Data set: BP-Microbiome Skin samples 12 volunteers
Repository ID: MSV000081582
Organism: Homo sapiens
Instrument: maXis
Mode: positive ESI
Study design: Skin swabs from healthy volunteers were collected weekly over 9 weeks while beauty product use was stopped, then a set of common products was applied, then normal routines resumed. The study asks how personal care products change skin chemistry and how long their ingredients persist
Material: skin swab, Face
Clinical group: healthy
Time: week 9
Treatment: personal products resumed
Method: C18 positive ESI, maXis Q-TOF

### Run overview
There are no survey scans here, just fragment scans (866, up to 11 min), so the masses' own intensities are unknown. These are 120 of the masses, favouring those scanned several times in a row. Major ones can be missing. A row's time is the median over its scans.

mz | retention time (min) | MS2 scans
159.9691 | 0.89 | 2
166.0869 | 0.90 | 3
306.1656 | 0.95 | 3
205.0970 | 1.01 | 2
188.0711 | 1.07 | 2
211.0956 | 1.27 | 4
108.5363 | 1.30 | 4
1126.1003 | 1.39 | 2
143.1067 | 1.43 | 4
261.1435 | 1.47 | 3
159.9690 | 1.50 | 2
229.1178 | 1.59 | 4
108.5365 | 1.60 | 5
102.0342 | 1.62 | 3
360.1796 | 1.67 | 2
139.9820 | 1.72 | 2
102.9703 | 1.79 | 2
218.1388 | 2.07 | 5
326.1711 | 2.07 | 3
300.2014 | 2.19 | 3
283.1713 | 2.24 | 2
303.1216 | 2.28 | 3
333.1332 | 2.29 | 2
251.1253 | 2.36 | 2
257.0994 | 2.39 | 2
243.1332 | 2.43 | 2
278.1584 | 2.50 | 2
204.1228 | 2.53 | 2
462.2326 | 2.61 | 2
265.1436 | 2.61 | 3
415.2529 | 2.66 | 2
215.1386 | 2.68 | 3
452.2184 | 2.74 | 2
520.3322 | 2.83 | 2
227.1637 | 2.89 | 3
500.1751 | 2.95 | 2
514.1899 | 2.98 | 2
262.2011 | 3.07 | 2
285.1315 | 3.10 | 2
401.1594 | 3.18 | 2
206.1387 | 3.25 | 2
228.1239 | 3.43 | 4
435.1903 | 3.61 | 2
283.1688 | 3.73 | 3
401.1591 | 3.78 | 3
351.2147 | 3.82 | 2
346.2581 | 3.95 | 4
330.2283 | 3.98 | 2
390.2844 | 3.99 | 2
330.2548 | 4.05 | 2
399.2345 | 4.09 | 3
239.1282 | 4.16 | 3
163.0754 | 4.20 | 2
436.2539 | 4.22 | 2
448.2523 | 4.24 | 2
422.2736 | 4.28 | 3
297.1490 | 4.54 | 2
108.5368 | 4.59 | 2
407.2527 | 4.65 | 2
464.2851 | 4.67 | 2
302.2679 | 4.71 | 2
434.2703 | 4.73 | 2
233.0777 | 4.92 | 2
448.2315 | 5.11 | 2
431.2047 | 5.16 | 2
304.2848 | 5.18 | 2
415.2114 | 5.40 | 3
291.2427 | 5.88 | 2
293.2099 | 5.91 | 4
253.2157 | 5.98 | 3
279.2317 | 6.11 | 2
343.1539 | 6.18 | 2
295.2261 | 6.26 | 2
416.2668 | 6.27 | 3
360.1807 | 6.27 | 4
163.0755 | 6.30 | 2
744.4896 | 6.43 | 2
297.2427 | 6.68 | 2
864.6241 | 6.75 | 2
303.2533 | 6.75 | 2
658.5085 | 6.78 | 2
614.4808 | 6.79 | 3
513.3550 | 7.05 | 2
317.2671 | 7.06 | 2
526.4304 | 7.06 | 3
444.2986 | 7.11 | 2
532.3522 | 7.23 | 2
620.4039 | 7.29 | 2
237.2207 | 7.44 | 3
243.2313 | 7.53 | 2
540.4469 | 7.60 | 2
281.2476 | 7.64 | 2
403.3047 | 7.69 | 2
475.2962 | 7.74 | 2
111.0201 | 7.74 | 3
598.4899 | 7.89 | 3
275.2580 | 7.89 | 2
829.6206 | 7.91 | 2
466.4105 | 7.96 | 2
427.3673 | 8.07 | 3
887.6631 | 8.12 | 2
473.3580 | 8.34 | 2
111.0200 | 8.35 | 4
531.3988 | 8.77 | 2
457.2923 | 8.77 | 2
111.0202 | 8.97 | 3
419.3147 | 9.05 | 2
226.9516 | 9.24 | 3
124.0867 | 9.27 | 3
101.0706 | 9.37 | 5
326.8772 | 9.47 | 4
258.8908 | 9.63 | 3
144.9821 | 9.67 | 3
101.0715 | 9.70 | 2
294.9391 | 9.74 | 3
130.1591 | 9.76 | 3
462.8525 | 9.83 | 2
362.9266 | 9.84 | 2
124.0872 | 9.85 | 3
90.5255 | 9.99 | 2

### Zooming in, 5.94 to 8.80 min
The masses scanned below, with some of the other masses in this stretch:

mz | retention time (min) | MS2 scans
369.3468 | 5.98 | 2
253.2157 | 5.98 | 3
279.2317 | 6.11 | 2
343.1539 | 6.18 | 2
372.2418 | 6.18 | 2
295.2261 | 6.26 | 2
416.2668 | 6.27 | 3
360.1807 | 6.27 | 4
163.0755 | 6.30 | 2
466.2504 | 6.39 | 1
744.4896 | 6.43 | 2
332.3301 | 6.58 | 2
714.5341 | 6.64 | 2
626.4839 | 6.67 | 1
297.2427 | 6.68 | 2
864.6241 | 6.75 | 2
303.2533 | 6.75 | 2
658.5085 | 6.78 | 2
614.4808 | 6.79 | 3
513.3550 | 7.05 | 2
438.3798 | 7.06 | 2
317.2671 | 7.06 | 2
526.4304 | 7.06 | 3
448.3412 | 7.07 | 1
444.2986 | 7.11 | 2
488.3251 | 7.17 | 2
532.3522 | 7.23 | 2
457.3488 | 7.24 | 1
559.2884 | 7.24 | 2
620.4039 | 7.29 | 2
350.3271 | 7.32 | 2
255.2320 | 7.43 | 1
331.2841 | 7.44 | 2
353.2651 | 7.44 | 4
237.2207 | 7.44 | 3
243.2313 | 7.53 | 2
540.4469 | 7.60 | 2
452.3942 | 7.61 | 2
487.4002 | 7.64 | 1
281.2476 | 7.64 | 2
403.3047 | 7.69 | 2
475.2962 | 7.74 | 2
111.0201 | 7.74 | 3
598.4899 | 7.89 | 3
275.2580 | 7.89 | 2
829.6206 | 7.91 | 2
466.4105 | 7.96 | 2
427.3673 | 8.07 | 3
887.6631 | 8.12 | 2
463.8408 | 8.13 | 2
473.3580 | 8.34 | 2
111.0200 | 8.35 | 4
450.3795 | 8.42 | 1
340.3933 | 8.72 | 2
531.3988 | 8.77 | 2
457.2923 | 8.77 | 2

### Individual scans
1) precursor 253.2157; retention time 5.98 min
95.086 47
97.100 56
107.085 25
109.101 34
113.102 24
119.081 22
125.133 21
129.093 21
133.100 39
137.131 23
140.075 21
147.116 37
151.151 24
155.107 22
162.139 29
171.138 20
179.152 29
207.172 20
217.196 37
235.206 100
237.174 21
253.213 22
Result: The ion is C16H29O2+.
Annotated peaks: 95.086: C7H11+; 97.100: C7H13+; 107.085: C8H11+; 109.101: C8H13+; 125.133: C9H17+; 133.100: C10H13+; 137.131: C10H17+; 155.107: C9H15O2+ (C7H14 lost); 171.138: C10H19O2+ (C6H10 lost); 207.172: C14H23O+ (C2H6O lost); 217.196: C16H25+ (2 H2O lost); 235.206: C16H27O+ (H2O lost); 253.213: precursor

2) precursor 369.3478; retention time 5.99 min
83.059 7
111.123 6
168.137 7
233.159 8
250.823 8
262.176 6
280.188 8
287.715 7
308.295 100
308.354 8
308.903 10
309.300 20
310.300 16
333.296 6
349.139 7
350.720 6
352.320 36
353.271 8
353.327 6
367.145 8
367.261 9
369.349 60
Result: Best ion formula, uncertain: C22H45N2O2+.
Structure candidates for C22H44N2O2 [M+H]+, most likely first: 29% N-[2-(2-hydroxyethylamino)ethyl]octadec-9-enamide, CCCCCCCCC=CCCCCCCCC(=O)NCCNCCO; 71% none of these
Annotated peaks: 83.059: C4H7N2+; 168.137: C10H18NO+; 308.295: C20H38NO+ (C2H7NO lost); 352.320: C22H42NO2+ (NH3 lost); 369.349: precursor

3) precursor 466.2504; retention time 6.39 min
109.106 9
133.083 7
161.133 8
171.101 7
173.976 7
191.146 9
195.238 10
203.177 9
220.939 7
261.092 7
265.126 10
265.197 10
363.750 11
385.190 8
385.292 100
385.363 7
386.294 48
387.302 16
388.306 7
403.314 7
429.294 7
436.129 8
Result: Fragments with one fitting formula: 161.133 C12H17+.

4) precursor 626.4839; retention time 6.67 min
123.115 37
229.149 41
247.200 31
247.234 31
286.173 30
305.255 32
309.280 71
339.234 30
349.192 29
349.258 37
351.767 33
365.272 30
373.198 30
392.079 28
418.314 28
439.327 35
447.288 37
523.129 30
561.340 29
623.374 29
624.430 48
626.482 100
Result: Best ion formula, uncertain: C32H68NO10+. Another ion of the same compound would help confirm this.

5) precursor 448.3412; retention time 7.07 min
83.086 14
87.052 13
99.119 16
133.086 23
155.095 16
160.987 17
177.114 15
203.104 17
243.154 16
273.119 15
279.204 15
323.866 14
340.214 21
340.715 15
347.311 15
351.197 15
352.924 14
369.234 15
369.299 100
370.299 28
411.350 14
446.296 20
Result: Best ion formula, uncertain: C27H46NO4+. Much of the strong signal is not assigned to this ion.

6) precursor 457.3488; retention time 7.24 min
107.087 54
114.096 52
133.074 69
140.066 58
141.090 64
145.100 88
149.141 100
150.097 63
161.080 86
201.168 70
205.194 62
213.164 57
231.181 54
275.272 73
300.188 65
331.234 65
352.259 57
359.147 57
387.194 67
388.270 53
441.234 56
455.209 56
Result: Fragments with one fitting formula: 107.087 C8H11+.

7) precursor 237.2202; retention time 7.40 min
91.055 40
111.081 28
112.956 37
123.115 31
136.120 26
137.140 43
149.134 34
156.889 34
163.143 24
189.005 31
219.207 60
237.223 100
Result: The ion is C16H29O+. This scan alone may not settle the call.

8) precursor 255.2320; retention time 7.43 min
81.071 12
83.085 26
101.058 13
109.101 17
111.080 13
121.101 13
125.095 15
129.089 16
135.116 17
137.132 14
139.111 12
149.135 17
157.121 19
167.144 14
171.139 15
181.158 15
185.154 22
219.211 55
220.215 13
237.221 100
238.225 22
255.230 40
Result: The ion is C16H31O2+.
Annotated peaks: 81.071: C6H9+; 83.085: C6H11+; 101.058: C5H9O2+; 109.101: C8H13+; 111.080: C7H11O+; 121.101: C9H13+; 125.095: C8H13O+; 129.089: C7H13O2+; 135.116: C10H15+; 137.132: C10H17+; 139.111: C9H15O+; 157.121: C9H17O2+ (C7H14 lost); 167.144: C11H19O+ (C5H12O lost); 171.139: C10H19O2+ (C6H12 lost); 181.158: C12H21O+ (C4H10O lost); 185.154: C11H21O2+ (C5H10 lost); 219.211: C16H27+ (2 H2O lost); 237.221: C16H29O+ (H2O lost); 255.230: precursor

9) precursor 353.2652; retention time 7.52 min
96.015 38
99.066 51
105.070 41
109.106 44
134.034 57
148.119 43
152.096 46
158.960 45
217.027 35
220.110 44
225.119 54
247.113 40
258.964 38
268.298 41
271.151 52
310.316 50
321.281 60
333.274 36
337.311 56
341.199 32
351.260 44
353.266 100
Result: Best ion formula, uncertain: C19H38NaO4+. Another ion of the same compound would help confirm this. Much of the strong signal is not assigned to this ion.

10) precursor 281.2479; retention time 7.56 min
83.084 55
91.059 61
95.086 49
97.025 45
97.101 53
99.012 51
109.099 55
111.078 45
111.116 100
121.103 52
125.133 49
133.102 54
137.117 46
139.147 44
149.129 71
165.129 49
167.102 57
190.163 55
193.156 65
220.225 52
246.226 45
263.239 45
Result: The ion is C18H33O2+. Much of the strong signal is not assigned to this ion.

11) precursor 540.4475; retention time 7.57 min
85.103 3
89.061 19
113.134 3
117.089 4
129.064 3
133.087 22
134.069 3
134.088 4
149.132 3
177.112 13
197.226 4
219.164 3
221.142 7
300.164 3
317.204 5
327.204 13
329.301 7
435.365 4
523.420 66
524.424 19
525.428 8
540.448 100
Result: Likely formula C28H58O8 ([M+NH4]+, ion C28H62NO8+).
Structure candidates for C28H58O8 [M+NH4]+, most likely first: 46% CCCCCCCCCCCCCCOCCOCCOCCOCCOCCOCCOCCO; 54% none of these
Annotated peaks: 85.103: C6H13+; 113.134: C8H17+; 149.132: C11H17+; 197.226: C14H29+; 300.164: C11H26NO8+; 435.365: C24H51O6+; 523.420: C28H59O8+ (NH3 lost); 540.448: precursor

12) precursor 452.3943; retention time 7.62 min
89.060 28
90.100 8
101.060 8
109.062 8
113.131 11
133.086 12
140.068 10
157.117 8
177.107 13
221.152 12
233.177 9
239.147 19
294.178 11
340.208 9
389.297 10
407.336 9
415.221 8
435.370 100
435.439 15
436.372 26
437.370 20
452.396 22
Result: Likely formula C24H50O6 ([M+NH4]+, ion C24H54NO6+). This scan alone may not settle the call.
Structure candidates for C24H50O6 [M+NH4]+, most likely first: 47% CCCCCCCCCCCCCCOCCOCCOCCOCCOCCO; 53% none of these
Annotated peaks: 101.060: C5H9O2+; 113.131: C8H17+; 221.152: C14H21O2+; 239.147: C10H23O6+; 407.336: C22H47O6+ (C2H7N lost); 435.370: C24H51O6+ (NH3 lost); 452.396: precursor

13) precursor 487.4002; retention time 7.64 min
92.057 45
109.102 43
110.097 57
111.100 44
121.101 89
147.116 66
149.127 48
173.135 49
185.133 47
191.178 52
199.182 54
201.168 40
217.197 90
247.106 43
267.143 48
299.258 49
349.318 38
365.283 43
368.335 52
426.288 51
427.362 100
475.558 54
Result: Fragments with one fitting formula: 149.127 C6H17N2O2+, 121.101 C9H13+, 110.097 C7H12N+, 109.102 C8H13+.

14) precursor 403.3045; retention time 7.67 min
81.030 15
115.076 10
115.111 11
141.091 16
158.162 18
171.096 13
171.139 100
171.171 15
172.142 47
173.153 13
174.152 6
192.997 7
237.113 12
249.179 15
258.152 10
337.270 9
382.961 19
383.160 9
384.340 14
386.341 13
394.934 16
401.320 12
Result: Best ion formula, uncertain: C22H43O6+. This scan alone may not settle the call. Much of the strong signal is not assigned to this ion.

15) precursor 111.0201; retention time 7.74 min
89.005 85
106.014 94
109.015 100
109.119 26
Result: Best ion formula, uncertain: C2H8O3P+. This scan alone may not settle the call. Much of the strong signal is not assigned to this ion.

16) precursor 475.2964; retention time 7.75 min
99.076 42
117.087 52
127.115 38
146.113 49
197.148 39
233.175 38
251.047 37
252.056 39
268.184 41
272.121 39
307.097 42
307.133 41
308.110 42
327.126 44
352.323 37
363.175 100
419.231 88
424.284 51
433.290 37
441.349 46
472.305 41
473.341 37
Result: Neutral losses: C4H8 to 419.231.

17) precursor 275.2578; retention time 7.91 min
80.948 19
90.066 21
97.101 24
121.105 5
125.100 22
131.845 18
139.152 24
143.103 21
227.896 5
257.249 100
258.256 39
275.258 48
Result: Best ion formula, uncertain: C16H35O3+. This scan alone may not settle the call.
Annotated peaks: 97.101: C7H13+; 257.249: C16H33O2+ (H2O lost); 275.258: precursor

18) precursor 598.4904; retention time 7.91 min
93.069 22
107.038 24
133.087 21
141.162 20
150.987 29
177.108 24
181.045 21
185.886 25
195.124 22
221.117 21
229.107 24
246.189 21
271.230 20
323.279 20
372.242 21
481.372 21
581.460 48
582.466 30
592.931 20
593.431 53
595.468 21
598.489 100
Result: Best ion formula, uncertain: C31H68NO9+. This scan alone may not settle the call.

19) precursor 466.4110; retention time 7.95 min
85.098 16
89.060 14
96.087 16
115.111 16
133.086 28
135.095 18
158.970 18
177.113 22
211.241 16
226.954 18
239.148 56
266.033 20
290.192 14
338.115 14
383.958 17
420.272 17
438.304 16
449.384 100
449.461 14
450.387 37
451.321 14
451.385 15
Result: Best ion formula, uncertain: C25H56NO6+. This scan alone may not settle the call.

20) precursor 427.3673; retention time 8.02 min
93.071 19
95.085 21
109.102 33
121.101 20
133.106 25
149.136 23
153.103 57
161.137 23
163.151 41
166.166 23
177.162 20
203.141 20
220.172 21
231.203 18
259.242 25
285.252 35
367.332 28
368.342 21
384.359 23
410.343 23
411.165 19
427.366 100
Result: Neutral losses: NH3 to 410.343, HNCO to 384.359. Fragments with one fitting formula: 121.101 C9H13+, 109.102 C8H13+, 93.071 C7H9+.

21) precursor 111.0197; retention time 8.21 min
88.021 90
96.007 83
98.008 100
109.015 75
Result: Best ion formula, uncertain: C2H8O3P+. This scan alone may not settle the call. Much of the strong signal is not assigned to this ion.

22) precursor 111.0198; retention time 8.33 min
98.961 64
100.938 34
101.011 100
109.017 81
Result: Best ion formula, uncertain: C2H8O3P+. This scan alone may not settle the call. Much of the strong signal is not assigned to this ion.

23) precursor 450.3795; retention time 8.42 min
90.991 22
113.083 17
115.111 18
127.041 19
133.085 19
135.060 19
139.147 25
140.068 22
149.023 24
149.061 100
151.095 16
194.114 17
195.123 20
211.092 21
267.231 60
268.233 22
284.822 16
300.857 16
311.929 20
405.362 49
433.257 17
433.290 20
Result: Fragments with one fitting formula: 139.147 C10H19+.

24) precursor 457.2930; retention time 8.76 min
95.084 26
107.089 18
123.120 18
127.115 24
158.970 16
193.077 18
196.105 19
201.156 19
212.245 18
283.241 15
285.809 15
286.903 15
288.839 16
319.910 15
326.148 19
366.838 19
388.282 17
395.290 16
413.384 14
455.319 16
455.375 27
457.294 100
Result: Best ion formula, uncertain: C26H42NaO5+. Another ion of the same compound would help confirm this. Much of the strong signal is not assigned to this ion.

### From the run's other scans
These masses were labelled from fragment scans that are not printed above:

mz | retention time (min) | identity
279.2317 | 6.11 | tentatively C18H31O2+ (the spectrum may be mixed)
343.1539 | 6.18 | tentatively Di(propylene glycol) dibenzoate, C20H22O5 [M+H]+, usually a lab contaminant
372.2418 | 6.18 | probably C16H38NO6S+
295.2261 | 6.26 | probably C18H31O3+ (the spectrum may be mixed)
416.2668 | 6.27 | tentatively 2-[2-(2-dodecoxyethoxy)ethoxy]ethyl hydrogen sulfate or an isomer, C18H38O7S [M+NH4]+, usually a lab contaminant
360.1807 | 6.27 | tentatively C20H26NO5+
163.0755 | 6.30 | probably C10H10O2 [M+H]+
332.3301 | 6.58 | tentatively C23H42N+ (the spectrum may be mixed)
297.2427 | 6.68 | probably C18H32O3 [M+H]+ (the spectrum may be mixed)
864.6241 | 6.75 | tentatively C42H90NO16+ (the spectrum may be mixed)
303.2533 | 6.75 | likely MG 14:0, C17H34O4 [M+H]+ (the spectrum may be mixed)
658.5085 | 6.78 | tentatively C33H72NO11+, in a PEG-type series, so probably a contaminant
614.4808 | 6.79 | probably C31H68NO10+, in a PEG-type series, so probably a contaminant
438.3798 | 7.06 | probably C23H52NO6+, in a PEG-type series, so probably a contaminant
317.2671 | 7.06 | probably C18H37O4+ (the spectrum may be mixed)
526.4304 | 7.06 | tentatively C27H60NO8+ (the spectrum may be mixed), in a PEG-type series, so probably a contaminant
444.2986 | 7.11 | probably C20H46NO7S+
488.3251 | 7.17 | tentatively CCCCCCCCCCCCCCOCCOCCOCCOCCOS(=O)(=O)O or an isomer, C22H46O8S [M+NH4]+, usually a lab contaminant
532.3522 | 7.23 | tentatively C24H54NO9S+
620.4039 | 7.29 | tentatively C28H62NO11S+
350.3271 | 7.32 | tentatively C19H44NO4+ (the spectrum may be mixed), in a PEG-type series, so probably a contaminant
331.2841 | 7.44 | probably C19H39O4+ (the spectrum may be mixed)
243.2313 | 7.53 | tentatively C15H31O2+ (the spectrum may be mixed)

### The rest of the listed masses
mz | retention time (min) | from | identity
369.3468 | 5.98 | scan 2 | tentatively C22H45N2O2+
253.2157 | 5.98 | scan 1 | C16H29O2+
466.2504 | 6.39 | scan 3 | unknown
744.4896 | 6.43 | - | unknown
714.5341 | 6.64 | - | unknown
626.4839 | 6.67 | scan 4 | tentatively C32H68NO10+
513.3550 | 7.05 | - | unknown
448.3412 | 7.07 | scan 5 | tentatively C27H46NO4+ (the spectrum may be mixed)
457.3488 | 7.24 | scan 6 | unknown
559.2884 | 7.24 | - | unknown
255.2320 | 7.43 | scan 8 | C16H31O2+
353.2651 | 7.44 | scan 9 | tentatively C19H38NaO4+ (the spectrum may be mixed)
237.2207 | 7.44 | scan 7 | probably C16H29O+
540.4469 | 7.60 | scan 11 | probably C28H58O8 [M+NH4]+
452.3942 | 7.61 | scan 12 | probably C24H50O6 [M+NH4]+
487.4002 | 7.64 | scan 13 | unknown
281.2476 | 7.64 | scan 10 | probably C18H33O2+ (the spectrum may be mixed)
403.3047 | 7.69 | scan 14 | tentatively C22H43O6+ (the spectrum may be mixed)
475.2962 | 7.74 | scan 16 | unknown
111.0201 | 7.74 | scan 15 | tentatively C2H8O3P+ (the spectrum may be mixed)
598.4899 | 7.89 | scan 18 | tentatively C31H68NO9+
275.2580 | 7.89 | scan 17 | tentatively C16H35O3+
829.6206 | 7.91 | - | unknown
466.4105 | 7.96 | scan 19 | tentatively C25H56NO6+
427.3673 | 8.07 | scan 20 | unknown
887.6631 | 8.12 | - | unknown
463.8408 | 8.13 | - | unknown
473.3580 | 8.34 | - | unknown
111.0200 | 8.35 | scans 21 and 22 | tentatively C2H8O3P+ (the spectrum may be mixed)
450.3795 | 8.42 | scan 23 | unknown
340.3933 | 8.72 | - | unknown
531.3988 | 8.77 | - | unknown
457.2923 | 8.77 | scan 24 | tentatively C26H42NaO5+ (the spectrum may be mixed)